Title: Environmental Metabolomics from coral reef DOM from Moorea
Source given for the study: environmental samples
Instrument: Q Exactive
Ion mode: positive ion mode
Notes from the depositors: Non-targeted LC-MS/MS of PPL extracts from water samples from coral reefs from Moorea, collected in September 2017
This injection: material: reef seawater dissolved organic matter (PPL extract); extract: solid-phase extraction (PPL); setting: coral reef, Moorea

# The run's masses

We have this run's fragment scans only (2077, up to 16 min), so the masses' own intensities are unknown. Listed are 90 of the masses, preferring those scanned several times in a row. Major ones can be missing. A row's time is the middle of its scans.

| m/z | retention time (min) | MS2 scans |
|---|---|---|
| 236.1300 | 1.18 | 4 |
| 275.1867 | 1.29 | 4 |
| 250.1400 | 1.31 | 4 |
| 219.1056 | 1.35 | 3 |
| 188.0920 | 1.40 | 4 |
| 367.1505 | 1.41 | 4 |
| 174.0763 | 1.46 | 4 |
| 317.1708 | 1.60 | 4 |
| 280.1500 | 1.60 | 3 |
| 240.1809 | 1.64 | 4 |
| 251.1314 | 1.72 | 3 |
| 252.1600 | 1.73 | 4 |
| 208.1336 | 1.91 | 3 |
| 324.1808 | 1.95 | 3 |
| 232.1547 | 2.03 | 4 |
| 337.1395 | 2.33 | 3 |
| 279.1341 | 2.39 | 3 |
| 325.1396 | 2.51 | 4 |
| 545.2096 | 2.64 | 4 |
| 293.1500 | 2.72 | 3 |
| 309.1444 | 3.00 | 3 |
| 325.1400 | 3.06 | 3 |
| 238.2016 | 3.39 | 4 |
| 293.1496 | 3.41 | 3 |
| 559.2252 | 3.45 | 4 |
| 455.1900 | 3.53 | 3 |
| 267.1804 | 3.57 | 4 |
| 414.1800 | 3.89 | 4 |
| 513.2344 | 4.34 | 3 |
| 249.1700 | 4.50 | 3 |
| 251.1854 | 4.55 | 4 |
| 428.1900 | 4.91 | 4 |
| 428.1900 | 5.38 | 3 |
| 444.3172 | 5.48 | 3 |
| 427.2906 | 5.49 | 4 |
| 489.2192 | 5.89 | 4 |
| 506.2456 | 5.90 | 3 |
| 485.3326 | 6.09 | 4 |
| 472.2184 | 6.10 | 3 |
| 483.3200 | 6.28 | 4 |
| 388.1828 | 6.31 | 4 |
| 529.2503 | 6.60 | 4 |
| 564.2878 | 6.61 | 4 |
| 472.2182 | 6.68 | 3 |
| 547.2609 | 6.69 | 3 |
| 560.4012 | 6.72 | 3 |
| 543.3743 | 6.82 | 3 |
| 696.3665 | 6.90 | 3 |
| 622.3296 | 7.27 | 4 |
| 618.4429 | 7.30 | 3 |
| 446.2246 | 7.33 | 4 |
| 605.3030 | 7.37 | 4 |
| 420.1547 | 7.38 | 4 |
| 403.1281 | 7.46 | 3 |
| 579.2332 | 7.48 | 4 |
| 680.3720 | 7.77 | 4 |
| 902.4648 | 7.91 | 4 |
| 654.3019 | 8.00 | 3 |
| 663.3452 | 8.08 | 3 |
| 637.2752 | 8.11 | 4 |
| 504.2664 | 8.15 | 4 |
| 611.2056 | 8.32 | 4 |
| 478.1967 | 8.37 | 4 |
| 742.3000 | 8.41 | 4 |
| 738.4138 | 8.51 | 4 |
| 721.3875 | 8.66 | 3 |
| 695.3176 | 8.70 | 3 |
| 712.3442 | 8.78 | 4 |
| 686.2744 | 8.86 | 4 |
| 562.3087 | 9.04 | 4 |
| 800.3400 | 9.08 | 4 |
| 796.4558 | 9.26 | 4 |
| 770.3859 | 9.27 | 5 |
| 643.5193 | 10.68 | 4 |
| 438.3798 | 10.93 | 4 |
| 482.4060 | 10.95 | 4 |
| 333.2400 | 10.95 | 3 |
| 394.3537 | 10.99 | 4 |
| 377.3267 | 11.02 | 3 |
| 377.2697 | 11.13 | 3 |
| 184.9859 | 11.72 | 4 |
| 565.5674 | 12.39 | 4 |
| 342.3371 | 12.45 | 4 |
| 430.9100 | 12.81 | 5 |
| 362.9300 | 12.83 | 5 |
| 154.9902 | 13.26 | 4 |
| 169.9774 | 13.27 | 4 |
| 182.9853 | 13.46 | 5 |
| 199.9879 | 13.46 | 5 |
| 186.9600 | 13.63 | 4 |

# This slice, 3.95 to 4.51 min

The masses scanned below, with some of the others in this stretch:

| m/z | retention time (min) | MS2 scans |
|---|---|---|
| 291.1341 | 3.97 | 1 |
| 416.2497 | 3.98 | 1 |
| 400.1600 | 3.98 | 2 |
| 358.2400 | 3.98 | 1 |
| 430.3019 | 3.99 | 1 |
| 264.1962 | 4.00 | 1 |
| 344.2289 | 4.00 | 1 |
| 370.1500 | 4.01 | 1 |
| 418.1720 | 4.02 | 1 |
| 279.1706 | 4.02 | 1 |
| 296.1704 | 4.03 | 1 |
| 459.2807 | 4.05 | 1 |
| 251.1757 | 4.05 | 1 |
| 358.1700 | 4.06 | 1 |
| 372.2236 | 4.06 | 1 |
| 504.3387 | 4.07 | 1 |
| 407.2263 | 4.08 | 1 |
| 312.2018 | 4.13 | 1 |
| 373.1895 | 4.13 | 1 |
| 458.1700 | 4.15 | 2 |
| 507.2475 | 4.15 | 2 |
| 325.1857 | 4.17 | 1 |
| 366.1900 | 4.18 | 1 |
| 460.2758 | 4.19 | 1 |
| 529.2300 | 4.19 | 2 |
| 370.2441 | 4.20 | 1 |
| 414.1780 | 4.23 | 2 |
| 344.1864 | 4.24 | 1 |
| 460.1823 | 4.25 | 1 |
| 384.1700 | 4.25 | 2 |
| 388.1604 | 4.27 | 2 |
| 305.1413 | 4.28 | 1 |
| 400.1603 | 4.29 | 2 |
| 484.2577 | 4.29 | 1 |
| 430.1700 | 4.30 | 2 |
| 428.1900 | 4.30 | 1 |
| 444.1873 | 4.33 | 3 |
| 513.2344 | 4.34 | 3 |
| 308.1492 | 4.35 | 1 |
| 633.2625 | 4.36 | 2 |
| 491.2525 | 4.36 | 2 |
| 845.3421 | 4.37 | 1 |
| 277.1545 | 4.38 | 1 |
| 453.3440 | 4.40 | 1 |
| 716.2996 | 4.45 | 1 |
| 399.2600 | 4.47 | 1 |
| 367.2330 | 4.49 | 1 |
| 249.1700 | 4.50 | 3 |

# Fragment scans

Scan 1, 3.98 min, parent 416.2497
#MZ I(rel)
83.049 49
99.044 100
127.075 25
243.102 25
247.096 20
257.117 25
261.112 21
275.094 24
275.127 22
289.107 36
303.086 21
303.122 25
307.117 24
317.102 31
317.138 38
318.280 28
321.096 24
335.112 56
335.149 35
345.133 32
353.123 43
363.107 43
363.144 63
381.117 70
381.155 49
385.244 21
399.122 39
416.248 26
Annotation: Likely formula C17H34O10 ([M+NH4]+, ion C17H38NO10+). Much of the strong signal is not assigned to this ion.

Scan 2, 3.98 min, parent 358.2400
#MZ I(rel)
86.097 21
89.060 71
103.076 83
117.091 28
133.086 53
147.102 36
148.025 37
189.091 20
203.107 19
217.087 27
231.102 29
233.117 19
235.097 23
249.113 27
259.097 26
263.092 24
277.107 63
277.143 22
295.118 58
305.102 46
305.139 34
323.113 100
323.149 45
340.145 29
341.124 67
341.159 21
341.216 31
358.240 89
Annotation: Reads as calcium adduct ion (CaC18H38O4+). (p = 0.55)

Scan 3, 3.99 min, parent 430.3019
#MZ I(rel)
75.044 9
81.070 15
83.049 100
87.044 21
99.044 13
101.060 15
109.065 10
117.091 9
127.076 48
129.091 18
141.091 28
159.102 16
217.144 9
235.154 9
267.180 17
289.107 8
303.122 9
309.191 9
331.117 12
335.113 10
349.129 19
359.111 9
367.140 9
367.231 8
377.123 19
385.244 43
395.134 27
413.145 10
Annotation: Ion formula probably C19H44NO9+. (p = 0.65).
Fragment ions:
  385.244 = C17H37O9+ (C2H7N lost)
  267.180 = C12H27O6+
  235.154 = C11H23O5+
  217.144 = C11H21O4+
  159.102 = C8H15O3+
  141.091 = C8H13O2+
  129.091 = C7H13O2+
  127.076 = C7H11O2+
  117.091 = C6H13O2+
  109.065 = C7H9O+
  101.060 = C5H9O2+
  99.044 = C5H7O2+
  87.044 = C4H7O2+
  83.049 = C5H7O+
  81.070 = C6H9+
  75.044 = C3H7O2+

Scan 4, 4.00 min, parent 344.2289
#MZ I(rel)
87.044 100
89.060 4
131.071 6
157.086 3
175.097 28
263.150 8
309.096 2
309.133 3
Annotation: [M+NH4]+ of C14H30O8; best candidate, uncertain: heptaethylene glycol, OCCOCCOCCOCCOCCOCCOCCO. (p = 0.69).
Ranked candidates for C14H30O8 [M+NH4]+:
  69% heptaethylene glycol, OCCOCCOCCOCCOCCOCCOCCO
  31% something else
Fragment ions:
  263.150 = C12H23O6+
  175.097 = C8H15O4+
  131.071 = C6H11O3+
  89.060 = C4H9O2+
  87.044 = C4H7O2+

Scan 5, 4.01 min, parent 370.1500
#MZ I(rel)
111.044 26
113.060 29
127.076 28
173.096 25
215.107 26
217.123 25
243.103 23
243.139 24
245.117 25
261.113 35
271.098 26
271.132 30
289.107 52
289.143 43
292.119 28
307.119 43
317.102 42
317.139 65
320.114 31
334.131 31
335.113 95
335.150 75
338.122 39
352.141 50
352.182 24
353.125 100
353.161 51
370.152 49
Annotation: The ion is C17H24NO8+.

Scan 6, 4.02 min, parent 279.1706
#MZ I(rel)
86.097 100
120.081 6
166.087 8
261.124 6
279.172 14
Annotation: [M+H]+ of C15H22N2O3; a weak lead is H-Leu-Phe-OH, CC(C)CC(N)C(=O)NC(Cc1ccccc1)C(=O)O or something close to it. (p = 0.58).
Ranked candidates for C15H22N2O3 [M+H]+:
  22% H-Leu-Phe-OH, CC(C)CC(N)C(=O)NC(Cc1ccccc1)C(=O)O
  7% H-Ile-Phe, CCC(C)C(N)C(=O)NC(Cc1ccccc1)C(=O)O
  71% something else
Fragment ions:
  279.172 = C15H23N2O3+ (precursor)
  166.087 = C9H12NO2+
  120.081 = C8H10N+
  86.097 = C5H12N+

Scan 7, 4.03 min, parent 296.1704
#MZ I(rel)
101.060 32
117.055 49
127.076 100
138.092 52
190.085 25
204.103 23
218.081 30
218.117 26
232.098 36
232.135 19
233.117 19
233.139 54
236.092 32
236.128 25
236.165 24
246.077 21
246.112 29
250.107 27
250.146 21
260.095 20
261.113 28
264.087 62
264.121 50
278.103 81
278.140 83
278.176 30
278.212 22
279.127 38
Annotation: Small ions: 117.055 C5H9O3+, 101.060 C5H9O2+.

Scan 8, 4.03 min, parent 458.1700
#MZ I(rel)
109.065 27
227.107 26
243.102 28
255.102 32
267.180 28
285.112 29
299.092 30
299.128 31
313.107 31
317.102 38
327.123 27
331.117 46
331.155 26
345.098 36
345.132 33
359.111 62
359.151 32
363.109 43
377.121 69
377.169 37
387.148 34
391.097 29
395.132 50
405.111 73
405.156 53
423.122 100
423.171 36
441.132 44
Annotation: Small ions: 109.065 C7H9O+.

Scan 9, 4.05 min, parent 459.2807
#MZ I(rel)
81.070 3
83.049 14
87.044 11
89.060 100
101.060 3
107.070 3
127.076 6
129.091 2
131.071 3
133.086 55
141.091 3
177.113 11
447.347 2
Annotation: Likely decaethylene glycol, OCCOCCOCCOCCOCCOCCOCCOCCOCCOCCO (C20H42O11, [M+H]+). (p = 0.89). Class: Organooxygen compounds.
Ranked candidates for C20H42O11 [M+H]+:
  89% decaethylene glycol, OCCOCCOCCOCCOCCOCCOCCOCCOCCOCCO
  11% something else
Fragment ions:
  177.113 = C8H17O4+ (*CCOCCOCCOCCO)
  133.086 = C6H13O3+ (*CCOCCOCCO)
  127.076 = C7H11O2+
  89.060 = C4H9O2+ (*CCOCCO)
  87.044 = C4H7O2+
  83.049 = C5H7O+

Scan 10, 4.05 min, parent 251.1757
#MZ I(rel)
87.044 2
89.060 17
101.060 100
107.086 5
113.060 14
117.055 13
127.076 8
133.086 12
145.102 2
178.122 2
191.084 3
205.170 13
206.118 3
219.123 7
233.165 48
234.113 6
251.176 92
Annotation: Likely formula C14H22N2O2 ([M+H]+, ion C14H23N2O2+). (p = 0.71).
Ranked candidates for C14H22N2O2 [M+H]+:
  28% CC(C)(Cc1ncc(C2CCCCC2)[nH]1)C(=O)O
  72% something else
Fragment ions:
  251.176 = C14H23N2O2+ (precursor)
  233.165 = C14H21N2O+ (H2O lost)
  205.170 = C13H21N2+ (CH2O2 lost)
  127.076 = C7H11O2+
  113.060 = C6H9O2+
  107.086 = C8H11+
  101.060 = C5H9O2+

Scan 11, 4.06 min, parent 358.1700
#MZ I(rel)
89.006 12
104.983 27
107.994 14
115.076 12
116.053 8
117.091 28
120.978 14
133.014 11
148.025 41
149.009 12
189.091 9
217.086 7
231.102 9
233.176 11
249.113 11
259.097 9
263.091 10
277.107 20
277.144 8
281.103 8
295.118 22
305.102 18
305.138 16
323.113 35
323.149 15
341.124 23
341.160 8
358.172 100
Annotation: Small ions: 117.091 C6H13O2+, 115.076 C6H11O2+.

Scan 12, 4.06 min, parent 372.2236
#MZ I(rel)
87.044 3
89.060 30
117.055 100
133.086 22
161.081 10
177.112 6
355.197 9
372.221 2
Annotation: Likely COC(=O)COCCOCCOCCOCCOCCOCCO (C15H30O9, [M+NH4]+). (p = 0.73). Class: Carboxylic acids and derivatives.
Ranked candidates for C15H30O9 [M+NH4]+:
  73% COC(=O)COCCOCCOCCOCCOCCOCCO
  5% O=C(O)CCOCCOCCOCCOCCOCCOCCO
  22% something else
Fragment ions:
  372.221 = C15H34NO9+ (precursor)
  355.197 = C15H31O9+ (NH3 lost)
  177.112 = C8H17O4+ (*CCOCCOCCOCCO)
  161.081 = C7H13O4+
  133.086 = C6H13O3+ (*CCOCCOCCO)
  117.055 = C5H9O3+
  89.060 = C4H9O2+ (*CCOCCO)

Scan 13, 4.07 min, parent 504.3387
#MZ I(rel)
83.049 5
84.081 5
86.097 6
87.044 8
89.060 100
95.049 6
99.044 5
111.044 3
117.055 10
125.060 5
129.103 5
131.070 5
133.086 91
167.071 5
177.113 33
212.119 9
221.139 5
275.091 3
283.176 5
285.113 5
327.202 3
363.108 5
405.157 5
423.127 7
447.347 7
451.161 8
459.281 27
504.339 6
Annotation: [M+NH4]+ of C22H46O11; best candidate, uncertain: CCOCCOCCOCCOCCOCCOCCOCCOCCOCCOCCO. (p = 0.60). Class: Organooxygen compounds.
Ranked candidates for C22H46O11 [M+NH4]+:
  60% CCOCCOCCOCCOCCOCCOCCOCCOCCOCCOCCO
  3% OCCOCCOCCOCCOCCCCOCCOCCOCCOCCOCCO
  37% something else
Fragment ions:
  504.339 = C22H50NO11+ (precursor)
  459.281 = C20H43O11+ (C2H7N lost)
  283.176 = C12H27O7+
  221.139 = C10H21O5+
  177.113 = C8H17O4+
  167.071 = C9H11O3+
  133.086 = C6H13O3+
  131.070 = C6H11O3+
  125.060 = C7H9O2+
  117.055 = C5H9O3+
  99.044 = C5H7O2+
  95.049 = C6H7O+
  89.060 = C4H9O2+
  87.044 = C4H7O2+
  83.049 = C5H7O+

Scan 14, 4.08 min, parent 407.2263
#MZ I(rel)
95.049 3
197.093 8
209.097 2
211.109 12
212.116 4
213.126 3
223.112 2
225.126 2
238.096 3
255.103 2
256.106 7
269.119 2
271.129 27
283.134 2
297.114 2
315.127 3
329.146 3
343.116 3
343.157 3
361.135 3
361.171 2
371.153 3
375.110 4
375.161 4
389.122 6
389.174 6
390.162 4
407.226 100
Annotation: Small ions: 95.049 C6H7O+.

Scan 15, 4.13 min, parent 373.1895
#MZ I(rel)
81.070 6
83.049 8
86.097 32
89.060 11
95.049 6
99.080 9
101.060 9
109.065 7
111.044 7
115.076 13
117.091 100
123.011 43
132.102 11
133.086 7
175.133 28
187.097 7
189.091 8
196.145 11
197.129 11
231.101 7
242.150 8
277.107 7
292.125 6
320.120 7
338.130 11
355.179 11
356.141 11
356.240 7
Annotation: Losses from the precursor: H2O to 355.179. Small ions: 133.086 C6H13O3+, 132.102 C6H14NO2+, 117.091 C6H13O2+, 115.076 C6H11O2+, 111.044 C6H7O2+, 109.065 C7H9O+, 101.060 C5H9O2+, 99.080 C6H11O+, 95.049 C6H7O+, 89.060 C4H9O2+, 86.097 C5H12N+, 83.049 C5H7O+, 81.070 C6H9+. Often a marker: 86.097 (leucine or isoleucine immonium); isomers are possible.

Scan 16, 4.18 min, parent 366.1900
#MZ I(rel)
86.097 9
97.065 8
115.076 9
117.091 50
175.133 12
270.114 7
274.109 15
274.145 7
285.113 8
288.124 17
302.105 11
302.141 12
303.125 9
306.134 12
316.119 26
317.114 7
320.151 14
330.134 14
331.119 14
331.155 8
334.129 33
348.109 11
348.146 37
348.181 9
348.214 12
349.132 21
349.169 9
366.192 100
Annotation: Small ions: 117.091 C6H13O2+, 115.076 C6H11O2+, 97.065 C6H9O+, 86.097 C5H12N+. Often a marker: 86.097 (leucine or isoleucine immonium); isomers are possible.

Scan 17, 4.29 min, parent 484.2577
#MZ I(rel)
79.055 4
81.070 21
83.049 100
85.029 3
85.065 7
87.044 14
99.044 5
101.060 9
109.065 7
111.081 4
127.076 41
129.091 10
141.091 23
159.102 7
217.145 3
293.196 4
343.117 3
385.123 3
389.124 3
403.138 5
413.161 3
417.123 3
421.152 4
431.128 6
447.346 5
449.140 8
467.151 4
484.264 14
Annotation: Small ions: 159.102 C8H15O3+, 141.091 C8H13O2+, 129.091 C7H13O2+, 127.076 C7H11O2+, 109.065 C7H9O+, 101.060 C5H9O2+, 87.044 C4H7O2+, 85.065 C5H9O+, 83.049 C5H7O+, 81.070 C6H9+. Ranked ion formulas (unconfirmed): C21H42NO9S+ 0.22.

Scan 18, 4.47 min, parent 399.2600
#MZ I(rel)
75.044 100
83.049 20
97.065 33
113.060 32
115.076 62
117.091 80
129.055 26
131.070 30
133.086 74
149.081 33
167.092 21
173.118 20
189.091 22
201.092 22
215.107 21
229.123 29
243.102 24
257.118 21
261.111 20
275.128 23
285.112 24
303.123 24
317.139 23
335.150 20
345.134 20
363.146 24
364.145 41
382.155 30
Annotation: Likely formula C18H38O9 ([M+H]+, ion C18H39O9+). (p = 0.77).
Fragment ions:
  215.107 = C14H15O2+
  201.092 = C13H13O2+
  189.091 = C12H13O2+
  173.118 = C9H17O3+
  167.092 = C6H15O5+
  149.081 = C6H13O4+
  133.086 = C6H13O3+
  131.070 = C6H11O3+
  129.055 = C6H9O3+
  117.091 = C6H13O2+
  115.076 = C6H11O2+
  113.060 = C6H9O2+
  97.065 = C6H9O+
  83.049 = C5H7O+
  75.044 = C3H7O2+

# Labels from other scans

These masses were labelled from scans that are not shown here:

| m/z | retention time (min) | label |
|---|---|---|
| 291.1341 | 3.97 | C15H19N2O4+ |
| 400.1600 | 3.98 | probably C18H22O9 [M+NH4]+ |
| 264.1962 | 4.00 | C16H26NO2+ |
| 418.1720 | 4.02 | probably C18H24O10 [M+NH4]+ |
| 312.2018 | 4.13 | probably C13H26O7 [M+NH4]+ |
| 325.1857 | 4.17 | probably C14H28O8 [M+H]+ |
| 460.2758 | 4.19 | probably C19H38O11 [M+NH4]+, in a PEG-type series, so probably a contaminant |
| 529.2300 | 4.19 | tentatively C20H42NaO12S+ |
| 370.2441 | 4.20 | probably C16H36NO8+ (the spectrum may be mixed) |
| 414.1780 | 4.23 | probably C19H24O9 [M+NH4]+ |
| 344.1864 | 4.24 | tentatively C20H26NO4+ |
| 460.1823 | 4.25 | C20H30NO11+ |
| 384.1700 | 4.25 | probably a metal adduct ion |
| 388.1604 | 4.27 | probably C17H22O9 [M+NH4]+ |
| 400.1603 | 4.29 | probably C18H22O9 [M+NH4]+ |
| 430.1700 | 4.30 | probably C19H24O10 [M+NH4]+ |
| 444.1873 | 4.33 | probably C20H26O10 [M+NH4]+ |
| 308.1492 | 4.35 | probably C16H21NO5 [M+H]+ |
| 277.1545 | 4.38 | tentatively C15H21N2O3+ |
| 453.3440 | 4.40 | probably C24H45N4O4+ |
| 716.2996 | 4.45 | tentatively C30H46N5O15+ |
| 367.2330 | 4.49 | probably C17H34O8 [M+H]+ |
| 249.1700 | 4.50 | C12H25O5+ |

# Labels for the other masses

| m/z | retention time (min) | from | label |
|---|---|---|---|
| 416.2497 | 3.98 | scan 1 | probably C17H34O10 [M+NH4]+ (the spectrum may be mixed), in a PEG-type series, so probably a contaminant |
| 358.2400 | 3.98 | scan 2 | probably a calcium adduct ion |
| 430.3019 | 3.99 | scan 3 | tentatively C19H44NO9+ |
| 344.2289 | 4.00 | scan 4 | tentatively heptaethylene glycol, C14H30O8 [M+NH4]+, usually a lab contaminant |
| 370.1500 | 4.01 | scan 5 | probably C17H24NO8+ |
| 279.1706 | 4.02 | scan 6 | tentatively H-Leu-Phe-OH or an isomer, C15H22N2O3 [M+H]+ |
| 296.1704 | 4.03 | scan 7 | unknown |
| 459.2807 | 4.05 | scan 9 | likely decaethylene glycol, C20H42O11 [M+H]+, usually a lab contaminant |
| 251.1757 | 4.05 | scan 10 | probably C14H22N2O2 [M+H]+ |
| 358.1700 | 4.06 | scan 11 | unknown |
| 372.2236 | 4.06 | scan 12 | likely COC(=O)COCCOCCOCCOCCOCCOCCO, C15H30O9 [M+NH4]+, usually a lab contaminant |
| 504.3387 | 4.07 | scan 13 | tentatively CCOCCOCCOCCOCCOCCOCCOCCOCCOCCOCCO, C22H46O11 [M+NH4]+, usually a lab contaminant |
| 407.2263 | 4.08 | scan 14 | unknown |
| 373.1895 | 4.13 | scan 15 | unknown |
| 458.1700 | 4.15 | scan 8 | unknown |
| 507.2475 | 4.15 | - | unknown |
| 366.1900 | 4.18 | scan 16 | unknown |
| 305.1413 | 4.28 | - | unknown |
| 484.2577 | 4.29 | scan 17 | unknown |
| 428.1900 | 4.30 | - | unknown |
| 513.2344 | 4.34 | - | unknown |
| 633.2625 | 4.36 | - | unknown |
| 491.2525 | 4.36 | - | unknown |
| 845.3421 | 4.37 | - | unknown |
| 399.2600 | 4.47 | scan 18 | probably C18H38O9 [M+H]+ |